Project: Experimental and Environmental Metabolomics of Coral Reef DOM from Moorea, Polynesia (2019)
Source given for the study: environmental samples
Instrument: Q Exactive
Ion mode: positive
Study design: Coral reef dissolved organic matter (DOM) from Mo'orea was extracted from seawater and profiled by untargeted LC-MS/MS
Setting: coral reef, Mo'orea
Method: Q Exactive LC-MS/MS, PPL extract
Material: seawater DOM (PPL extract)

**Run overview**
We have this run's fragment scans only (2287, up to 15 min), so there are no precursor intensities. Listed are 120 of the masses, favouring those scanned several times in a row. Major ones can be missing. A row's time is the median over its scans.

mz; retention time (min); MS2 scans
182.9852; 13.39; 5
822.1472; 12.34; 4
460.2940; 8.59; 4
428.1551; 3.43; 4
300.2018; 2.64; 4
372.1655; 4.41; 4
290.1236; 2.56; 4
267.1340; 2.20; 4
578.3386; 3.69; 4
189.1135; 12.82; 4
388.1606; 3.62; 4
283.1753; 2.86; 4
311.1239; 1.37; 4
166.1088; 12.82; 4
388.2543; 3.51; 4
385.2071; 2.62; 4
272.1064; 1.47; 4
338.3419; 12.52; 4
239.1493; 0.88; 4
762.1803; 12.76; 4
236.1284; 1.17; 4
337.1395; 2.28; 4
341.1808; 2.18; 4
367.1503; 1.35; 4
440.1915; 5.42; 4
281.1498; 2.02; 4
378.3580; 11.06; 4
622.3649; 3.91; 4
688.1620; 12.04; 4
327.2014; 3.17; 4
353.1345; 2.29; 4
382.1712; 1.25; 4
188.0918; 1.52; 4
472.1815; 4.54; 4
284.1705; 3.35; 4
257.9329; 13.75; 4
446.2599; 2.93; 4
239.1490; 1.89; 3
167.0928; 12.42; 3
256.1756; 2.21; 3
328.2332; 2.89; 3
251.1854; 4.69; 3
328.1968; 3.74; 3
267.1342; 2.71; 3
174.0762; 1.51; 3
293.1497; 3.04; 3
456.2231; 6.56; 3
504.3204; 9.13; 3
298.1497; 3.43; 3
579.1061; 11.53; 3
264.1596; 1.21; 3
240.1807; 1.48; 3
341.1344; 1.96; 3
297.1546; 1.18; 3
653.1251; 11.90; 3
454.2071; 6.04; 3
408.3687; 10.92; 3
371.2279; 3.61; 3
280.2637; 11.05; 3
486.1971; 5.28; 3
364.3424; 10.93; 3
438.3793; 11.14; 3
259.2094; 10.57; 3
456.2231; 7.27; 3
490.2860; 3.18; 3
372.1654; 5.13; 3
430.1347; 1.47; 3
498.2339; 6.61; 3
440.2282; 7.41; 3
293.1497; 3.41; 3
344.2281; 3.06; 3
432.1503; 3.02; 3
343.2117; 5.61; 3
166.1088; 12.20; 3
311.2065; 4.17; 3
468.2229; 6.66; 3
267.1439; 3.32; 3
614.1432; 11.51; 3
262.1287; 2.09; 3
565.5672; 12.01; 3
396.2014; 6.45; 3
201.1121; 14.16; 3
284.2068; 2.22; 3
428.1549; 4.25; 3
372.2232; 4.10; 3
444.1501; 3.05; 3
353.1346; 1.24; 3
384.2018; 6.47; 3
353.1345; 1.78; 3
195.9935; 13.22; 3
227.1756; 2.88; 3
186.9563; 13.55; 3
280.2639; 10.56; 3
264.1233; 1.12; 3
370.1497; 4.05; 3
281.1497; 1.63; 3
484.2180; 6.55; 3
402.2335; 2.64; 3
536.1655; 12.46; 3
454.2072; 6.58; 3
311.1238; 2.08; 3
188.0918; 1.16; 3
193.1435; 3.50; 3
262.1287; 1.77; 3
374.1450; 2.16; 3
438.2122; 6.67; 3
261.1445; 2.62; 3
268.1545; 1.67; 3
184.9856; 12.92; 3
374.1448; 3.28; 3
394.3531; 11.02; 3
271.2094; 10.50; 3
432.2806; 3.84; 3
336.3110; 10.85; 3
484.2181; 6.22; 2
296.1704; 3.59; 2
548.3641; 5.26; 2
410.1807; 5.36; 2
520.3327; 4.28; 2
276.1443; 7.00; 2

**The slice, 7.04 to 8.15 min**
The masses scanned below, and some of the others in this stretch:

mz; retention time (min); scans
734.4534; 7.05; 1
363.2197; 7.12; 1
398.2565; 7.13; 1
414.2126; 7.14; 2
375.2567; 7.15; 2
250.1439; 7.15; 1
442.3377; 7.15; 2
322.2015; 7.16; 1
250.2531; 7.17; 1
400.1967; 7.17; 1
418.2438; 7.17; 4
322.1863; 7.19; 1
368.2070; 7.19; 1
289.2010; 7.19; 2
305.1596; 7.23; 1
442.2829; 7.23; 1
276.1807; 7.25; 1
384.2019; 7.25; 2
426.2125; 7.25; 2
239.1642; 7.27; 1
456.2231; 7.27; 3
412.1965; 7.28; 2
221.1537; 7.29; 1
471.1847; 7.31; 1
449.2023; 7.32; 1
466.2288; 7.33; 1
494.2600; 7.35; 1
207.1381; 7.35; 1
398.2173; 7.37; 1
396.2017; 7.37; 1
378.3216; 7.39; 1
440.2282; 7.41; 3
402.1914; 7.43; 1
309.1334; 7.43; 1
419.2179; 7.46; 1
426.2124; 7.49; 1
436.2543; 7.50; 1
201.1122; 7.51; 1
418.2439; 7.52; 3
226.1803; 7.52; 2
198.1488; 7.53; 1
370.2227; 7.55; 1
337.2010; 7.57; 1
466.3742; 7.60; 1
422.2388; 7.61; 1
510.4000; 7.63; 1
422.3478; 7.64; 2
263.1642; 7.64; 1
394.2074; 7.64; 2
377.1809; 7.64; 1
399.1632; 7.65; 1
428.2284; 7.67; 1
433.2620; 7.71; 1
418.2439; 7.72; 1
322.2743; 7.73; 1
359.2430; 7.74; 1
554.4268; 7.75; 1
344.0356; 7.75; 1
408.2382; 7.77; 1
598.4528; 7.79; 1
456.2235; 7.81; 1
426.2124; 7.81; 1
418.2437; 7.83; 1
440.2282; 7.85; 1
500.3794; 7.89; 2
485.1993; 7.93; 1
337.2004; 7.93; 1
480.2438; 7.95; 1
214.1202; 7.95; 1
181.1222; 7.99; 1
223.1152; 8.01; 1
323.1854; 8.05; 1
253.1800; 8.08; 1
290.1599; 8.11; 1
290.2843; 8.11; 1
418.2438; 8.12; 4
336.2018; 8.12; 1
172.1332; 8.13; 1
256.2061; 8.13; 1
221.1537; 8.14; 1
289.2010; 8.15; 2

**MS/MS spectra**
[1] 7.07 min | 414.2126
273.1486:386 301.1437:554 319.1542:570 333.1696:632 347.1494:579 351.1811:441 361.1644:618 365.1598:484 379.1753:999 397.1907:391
C20H32NO8+; most likely C20H28O8 as [M+NH4]+. No structure assigned. Confidence 0.95.

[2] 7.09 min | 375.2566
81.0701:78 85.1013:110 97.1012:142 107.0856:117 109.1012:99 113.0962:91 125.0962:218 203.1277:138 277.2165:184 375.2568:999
Formula candidates: C20H39O4S+, score 0.56. Top candidate: [M+H]+ of C20H38O4S. Assuming C20H39O4S+: assigned product ions: 277.2165 C18H29O2+, 203.1277 C10H19O4+, 125.0962 C8H13O+, 107.0856 C8H11+, 97.1012 C7H13+, 85.1013 C6H13+.

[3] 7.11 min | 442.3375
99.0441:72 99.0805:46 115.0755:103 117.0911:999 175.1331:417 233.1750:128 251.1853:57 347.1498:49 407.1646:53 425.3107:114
Precursor loses NH3 to 425.3107. Assigned product ions: 425.3107 C21H45O8+, 233.1750 C12H25O4+, 175.1331 C9H19O3+, 117.0911 C6H13O2+, 115.0755 C6H11O2+, 99.0441 C5H7O2+. [M+NH4]+ of C21H44O8, probably PPG (7), CC(O)COC(C)COC(C)COC(C)COC(C)COC(C)COC(C)CO. Confidence 0.73. Likely class: Organooxygen compounds.
Ranked candidates for C21H44O8 [M+NH4]+: PPG (7), CC(O)COC(C)COC(C)COC(C)COC(C)COC(C)COC(C)CO: 0.73 | CC(O)COCC(C)OCC(C)OCC(C)OCC(C)OCC(C)OCC(C)O: 0.04 | not listed: 0.23

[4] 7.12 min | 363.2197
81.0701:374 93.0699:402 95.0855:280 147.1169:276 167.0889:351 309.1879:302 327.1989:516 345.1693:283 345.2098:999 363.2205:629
Precursor loses H2O to 345.2098, 2 H2O to 327.1989, 3 H2O to 309.1879. By mass alone: 147.1169 C11H15+, 95.0855 C7H11+, 93.0699 C7H9+, 81.0701 C6H9+. Formula candidates: C18H35O5S+, score 0.37.

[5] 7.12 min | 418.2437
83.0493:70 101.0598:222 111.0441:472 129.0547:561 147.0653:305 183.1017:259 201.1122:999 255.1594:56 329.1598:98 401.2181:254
Ion formula C20H36NO8+; adduct and structure open. Confidence 1.00.

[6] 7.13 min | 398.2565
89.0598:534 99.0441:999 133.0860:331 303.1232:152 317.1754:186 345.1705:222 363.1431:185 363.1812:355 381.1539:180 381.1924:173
By mass alone: 133.0860 C6H13O3+, 99.0441 C5H7O2+, 89.0598 C4H9O2+. Commonly read as 133.0860 (polyethylene glycol unit), 89.0598 (polyethylene glycol unit), though other structures fit.

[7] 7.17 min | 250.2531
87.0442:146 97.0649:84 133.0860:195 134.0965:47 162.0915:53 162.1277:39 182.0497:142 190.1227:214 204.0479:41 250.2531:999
Best ion formula, uncertain: C17H32N+. A better scan would help confirm this.

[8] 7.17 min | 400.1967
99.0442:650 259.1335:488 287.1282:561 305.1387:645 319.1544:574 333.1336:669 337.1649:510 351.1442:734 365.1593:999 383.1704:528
Assigned ions: 365.1593 C19H25O7+, 351.1442 C18H23O7+, 333.1336 C18H21O6+, 319.1544 C18H23O5+, 305.1387 C17H21O5+, 99.0442 C5H7O2+. C19H30NO8+; most likely C19H26O8 as [M+NH4]+. No structure assigned. Confidence 0.97.

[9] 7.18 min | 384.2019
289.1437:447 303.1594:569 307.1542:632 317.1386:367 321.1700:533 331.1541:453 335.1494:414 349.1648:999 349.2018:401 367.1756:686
C19H30NO7+; most likely C19H26O7 as [M+NH4]+. No structure assigned. Confidence 0.97.

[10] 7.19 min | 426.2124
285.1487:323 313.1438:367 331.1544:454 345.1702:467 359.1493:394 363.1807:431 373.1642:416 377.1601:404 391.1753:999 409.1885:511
C21H32NO8+; most likely C21H28O8 as [M+NH4]+. No structure assigned. Confidence 0.96.

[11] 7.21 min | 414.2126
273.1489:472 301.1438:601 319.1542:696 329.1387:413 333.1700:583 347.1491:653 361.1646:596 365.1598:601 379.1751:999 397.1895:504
C20H32NO8+; most likely C20H28O8 as [M+NH4]+. No structure assigned. Confidence 0.96.

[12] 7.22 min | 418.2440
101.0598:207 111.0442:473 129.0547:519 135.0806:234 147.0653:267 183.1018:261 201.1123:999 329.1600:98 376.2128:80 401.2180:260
Ion formula C20H36NO8+; adduct and structure open. Confidence 1.00.

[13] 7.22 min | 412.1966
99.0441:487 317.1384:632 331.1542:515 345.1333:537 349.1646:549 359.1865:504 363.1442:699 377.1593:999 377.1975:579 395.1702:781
C20H30NO8+; most likely C20H26O8 as [M+NH4]+. No structure assigned. Confidence 0.96.

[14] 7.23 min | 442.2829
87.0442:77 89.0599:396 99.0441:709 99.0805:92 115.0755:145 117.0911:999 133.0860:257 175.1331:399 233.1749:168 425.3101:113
By mass alone: 133.0860 C6H13O3+, 117.0911 C6H13O2+, 115.0755 C6H11O2+, 99.0441 C5H7O2+, 89.0599 C4H9O2+. Commonly read as 133.0860 (polyethylene glycol unit), 89.0599 (polyethylene glycol unit), though other structures fit.

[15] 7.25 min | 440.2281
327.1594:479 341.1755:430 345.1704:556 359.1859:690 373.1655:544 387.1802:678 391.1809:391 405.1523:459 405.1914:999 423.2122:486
C22H34NO8+; most likely C22H30O8 as [M+NH4]+. No structure assigned. Confidence 0.95.

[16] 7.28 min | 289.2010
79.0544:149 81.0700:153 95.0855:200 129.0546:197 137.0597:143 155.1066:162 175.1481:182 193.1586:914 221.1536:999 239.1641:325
C15H29O5+; most likely C15H28O5 as [M+H]+. No structure assigned. Confidence 1.00.

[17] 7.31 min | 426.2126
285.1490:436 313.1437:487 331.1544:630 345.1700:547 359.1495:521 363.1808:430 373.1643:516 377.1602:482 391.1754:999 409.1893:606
C21H32NO8+; most likely C21H28O8 as [M+NH4]+. No structure assigned. Confidence 0.98.

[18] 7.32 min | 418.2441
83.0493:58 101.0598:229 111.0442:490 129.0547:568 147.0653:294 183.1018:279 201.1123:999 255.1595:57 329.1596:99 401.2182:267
Ion formula C20H36NO8+; adduct and structure open. Confidence 1.00.

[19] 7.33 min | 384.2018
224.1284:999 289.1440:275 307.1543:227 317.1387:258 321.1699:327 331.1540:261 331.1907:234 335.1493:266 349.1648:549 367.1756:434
Ion formula C19H30NO7+; adduct and structure open. Confidence 1.00.

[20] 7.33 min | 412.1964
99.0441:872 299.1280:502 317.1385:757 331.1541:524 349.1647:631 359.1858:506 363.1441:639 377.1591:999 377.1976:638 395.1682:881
C20H30NO8+; most likely C20H26O8 as [M+NH4]+. No structure assigned. Confidence 0.96.

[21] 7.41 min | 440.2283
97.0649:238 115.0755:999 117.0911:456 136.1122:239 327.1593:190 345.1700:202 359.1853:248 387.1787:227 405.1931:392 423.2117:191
Peaks explained: 359.1853 C21H27O5+, 117.0911 C6H13O2+, 115.0755 C6H11O2+. Ion formula C22H34NO8+; adduct and structure open. Confidence 0.99.

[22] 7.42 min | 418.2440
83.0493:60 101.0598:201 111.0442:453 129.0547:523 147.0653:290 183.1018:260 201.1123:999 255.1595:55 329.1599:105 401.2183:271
Ion formula C20H36NO8+; adduct and structure open. Confidence 1.00.

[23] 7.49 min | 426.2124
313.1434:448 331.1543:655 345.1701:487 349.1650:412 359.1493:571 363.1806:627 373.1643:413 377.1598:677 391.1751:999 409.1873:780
C21H32NO8+; most likely C21H28O8 as [M+NH4]+. No structure assigned. Confidence 0.94.

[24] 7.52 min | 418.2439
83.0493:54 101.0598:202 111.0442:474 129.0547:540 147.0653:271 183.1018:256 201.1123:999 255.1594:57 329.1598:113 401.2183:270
Ion formula C20H36NO8+; adduct and structure open. Confidence 1.00.

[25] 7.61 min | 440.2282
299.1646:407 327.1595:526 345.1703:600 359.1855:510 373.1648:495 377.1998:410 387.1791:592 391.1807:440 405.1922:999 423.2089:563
C22H34NO8+; most likely C22H30O8 as [M+NH4]+. No structure assigned. Confidence 0.96.

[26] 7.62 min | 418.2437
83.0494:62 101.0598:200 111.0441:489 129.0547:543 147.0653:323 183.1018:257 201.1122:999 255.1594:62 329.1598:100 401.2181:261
Assigned product ions: 201.1122 C10H17O4+, 129.0547 C6H9O3+, 111.0441 C6H7O2+. Ion formula C20H36NO8+; adduct and structure open. Confidence 1.00.

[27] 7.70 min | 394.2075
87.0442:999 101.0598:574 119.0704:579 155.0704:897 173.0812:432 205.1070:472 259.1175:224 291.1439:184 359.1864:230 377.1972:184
C17H32NO9+; most likely C17H28O9 as [M+NH4]+. No structure assigned. Confidence 0.99. Likely class: Carboxylic acids and derivatives.

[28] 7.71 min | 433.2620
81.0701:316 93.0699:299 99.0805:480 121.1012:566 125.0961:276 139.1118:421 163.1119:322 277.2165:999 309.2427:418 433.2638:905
Formula candidates: C22H41O6S+, score 0.82. Top candidate: [M+H]+ of C22H40O6S. Assuming C22H41O6S+: peaks explained: 309.2427 C19H33O3+, 277.2165 C18H29O2+, 163.1119 C11H15O+, 139.1118 C9H15O+, 121.1012 C9H13+, 99.0805 C6H11O+.

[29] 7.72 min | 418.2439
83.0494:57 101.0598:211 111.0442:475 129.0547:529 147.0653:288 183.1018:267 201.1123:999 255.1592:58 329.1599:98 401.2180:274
Fragments: 201.1123 C10H17O4+, 129.0547 C6H9O3+, 111.0442 C6H7O2+. Ion formula C20H36NO8+; adduct and structure open. Confidence 1.00.

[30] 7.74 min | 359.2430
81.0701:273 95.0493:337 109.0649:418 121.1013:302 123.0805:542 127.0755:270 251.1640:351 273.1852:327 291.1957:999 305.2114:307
Fragments: 291.1957 C18H27O3+, 123.0805 C8H11O+. C19H35O6+; most likely C19H34O6 as [M+H]+. No structure assigned. Confidence 0.97. Likely class: Fatty Acyls.

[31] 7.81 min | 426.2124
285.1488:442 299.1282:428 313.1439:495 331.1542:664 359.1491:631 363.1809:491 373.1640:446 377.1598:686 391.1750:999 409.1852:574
C21H32NO8+; most likely C21H28O8 as [M+NH4]+. No structure assigned. Confidence 0.98.

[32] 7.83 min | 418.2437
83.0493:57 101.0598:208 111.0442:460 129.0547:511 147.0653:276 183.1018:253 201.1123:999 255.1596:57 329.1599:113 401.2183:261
Ion formula C20H36NO8+; adduct and structure open. Confidence 1.00.

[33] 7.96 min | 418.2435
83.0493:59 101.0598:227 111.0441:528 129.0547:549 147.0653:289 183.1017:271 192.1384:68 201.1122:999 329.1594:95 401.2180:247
Ion formula C20H36NO8+; adduct and structure open. Confidence 1.00.

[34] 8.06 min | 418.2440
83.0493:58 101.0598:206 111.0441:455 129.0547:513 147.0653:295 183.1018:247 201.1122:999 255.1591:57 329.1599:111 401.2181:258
Assigned product ions: 201.1122 C10H17O4+, 147.0653 C6H11O4+, 129.0547 C6H9O3+, 111.0441 C6H7O2+. Formula C20H32O8, ion [M+NH4]+. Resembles (AA-BD)2 cylic (O=C1CCCCC(=O)OCCCCOC(=O)CCCCC(=O)OCCCCO1) but not peak for peak; possibly an isomer.

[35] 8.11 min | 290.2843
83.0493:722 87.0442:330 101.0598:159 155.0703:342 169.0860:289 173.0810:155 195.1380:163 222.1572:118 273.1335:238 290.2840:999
By mass alone: 87.0442 C4H7O2+, 83.0493 C5H7O+.

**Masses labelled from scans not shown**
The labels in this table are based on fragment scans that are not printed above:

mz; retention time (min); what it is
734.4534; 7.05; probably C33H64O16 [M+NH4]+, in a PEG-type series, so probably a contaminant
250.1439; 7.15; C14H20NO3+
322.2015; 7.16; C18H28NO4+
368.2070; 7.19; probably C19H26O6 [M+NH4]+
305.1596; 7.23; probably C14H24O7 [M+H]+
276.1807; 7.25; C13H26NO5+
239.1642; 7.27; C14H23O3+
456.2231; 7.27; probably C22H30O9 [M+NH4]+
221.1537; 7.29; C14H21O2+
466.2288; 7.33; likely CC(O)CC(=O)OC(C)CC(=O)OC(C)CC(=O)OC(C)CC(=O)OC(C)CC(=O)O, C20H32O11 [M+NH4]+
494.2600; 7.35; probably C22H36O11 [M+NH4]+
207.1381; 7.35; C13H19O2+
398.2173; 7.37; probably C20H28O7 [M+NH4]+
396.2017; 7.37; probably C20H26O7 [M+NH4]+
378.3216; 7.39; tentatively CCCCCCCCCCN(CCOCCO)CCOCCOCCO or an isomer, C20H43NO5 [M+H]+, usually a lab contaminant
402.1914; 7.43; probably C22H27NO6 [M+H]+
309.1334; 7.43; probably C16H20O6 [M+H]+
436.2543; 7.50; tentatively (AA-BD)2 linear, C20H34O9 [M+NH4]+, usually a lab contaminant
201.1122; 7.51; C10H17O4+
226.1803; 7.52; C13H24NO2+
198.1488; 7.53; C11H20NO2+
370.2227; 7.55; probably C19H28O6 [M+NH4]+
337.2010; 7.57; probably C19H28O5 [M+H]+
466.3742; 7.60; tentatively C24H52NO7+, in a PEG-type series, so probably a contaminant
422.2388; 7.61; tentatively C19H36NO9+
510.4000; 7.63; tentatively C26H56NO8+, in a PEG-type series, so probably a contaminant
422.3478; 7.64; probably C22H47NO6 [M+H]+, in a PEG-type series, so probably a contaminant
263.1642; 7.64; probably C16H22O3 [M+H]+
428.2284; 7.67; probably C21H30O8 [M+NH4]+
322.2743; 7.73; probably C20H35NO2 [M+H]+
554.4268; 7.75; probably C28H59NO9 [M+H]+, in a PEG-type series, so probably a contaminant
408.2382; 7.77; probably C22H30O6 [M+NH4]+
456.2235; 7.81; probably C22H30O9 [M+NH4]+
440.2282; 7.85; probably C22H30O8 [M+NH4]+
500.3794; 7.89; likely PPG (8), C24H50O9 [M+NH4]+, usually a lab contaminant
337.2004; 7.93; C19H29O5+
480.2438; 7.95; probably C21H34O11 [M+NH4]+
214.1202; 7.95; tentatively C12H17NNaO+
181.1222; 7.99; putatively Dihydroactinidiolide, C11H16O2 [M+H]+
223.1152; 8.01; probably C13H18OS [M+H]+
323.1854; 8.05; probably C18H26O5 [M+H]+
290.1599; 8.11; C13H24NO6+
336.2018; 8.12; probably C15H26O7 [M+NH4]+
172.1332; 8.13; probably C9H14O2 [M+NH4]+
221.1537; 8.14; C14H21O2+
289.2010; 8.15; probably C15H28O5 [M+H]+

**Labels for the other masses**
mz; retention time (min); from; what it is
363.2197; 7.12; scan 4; unassigned
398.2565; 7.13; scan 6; unassigned
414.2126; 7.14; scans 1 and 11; probably C20H28O8 [M+NH4]+
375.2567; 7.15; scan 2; unassigned
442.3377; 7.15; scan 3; likely PPG (7), C21H44O8 [M+NH4]+, usually a lab contaminant
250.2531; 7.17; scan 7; tentatively C17H32N+
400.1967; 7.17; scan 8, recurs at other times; probably C19H26O8 [M+NH4]+ (perhaps background, or a peak's tail)
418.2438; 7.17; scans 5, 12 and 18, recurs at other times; C20H36NO8+ (perhaps background, or a peak's tail)
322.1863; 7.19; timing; probably [M+NH4]+ of the molecule that gives 305.1596 (C14H24O7)
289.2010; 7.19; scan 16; probably C15H28O5 [M+H]+
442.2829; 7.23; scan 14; unassigned
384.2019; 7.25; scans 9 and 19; probably C19H26O7 [M+NH4]+
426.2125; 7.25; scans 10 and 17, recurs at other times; probably C21H28O8 [M+NH4]+ (perhaps background, or a peak's tail)
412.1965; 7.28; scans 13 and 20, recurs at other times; probably C20H26O8 [M+NH4]+ (perhaps background, or a peak's tail)
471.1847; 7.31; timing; probably [M+Na]+ of the molecule that gives 466.2288 (C20H32O11)
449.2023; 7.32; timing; probably [M+H]+ of the molecule that gives 466.2288 (C20H32O11)
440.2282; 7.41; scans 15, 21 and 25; probably C22H30O8 [M+NH4]+
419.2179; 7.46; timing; probably [M+NH4]+ of the molecule that gives 402.1914 (C22H27NO6)
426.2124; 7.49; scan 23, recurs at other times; probably C21H28O8 [M+NH4]+ (perhaps background, or a peak's tail)
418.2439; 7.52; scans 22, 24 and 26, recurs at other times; C20H36NO8+ (perhaps background, or a peak's tail)
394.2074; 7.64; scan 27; probably C17H28O9 [M+NH4]+
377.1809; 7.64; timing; probably [M+H]+ of the molecule that gives 394.2074 (C17H28O9)
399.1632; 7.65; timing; probably [M+Na]+ of the molecule that gives 394.2074 (C17H28O9)
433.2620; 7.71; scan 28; unassigned
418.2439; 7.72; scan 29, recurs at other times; C20H36NO8+ (perhaps background, or a peak's tail)
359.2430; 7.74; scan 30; probably C19H34O6 [M+H]+
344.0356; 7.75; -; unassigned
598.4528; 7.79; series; likely an ethoxylated polymer, in a series 44.026 Da apart in neutral mass
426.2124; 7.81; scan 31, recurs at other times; probably C21H28O8 [M+NH4]+ (perhaps background, or a peak's tail)
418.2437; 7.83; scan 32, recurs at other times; C20H36NO8+ (perhaps background, or a peak's tail)
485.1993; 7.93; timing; probably [M+Na]+ of the molecule that gives 480.2438 (C21H34O11)
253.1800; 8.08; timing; probably [M+H-2H2O]+ of the molecule that gives 289.2010 (C15H28O5)
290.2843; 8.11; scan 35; unassigned
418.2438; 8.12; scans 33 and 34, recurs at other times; tentatively (AA-BD)2 cylic or an isomer, C20H32O8 [M+NH4]+, usually a lab contaminant (perhaps background, or a peak's tail)
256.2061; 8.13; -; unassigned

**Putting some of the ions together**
- At 7.23 min, 2 masses probably come from one molecule, C14H24O7: 305.1596 [M+H]+ and 322.1863 [M+NH4]+.
- At 7.33 min, 3 masses probably come from one molecule, likely CC(O)CC(=O)OC(C)CC(=O)OC(C)CC(=O)OC(C)CC(=O)OC(C)CC(=O)O (C20H32O11): 466.2288 [M+NH4]+, 449.2023 [M+H]+ and 471.1847 [M+Na]+.
- At 7.43 min, 2 masses probably come from one molecule, C22H27NO6: 402.1914 [M+H]+ and 419.2179 [M+NH4]+.
- At 7.64 min, 3 masses probably come from one molecule, C17H28O9: 394.2074 [M+NH4]+, 377.1809 [M+H]+ and 399.1632 [M+Na]+.
- At 7.95 min, 2 masses probably come from one molecule, C21H34O11: 480.2438 [M+NH4]+ and 485.1993 [M+Na]+.
- At 8.15 min, 2 masses probably come from one molecule, C15H28O5: 289.2010 [M+H]+ and 253.1800 [M+H-2H2O]+.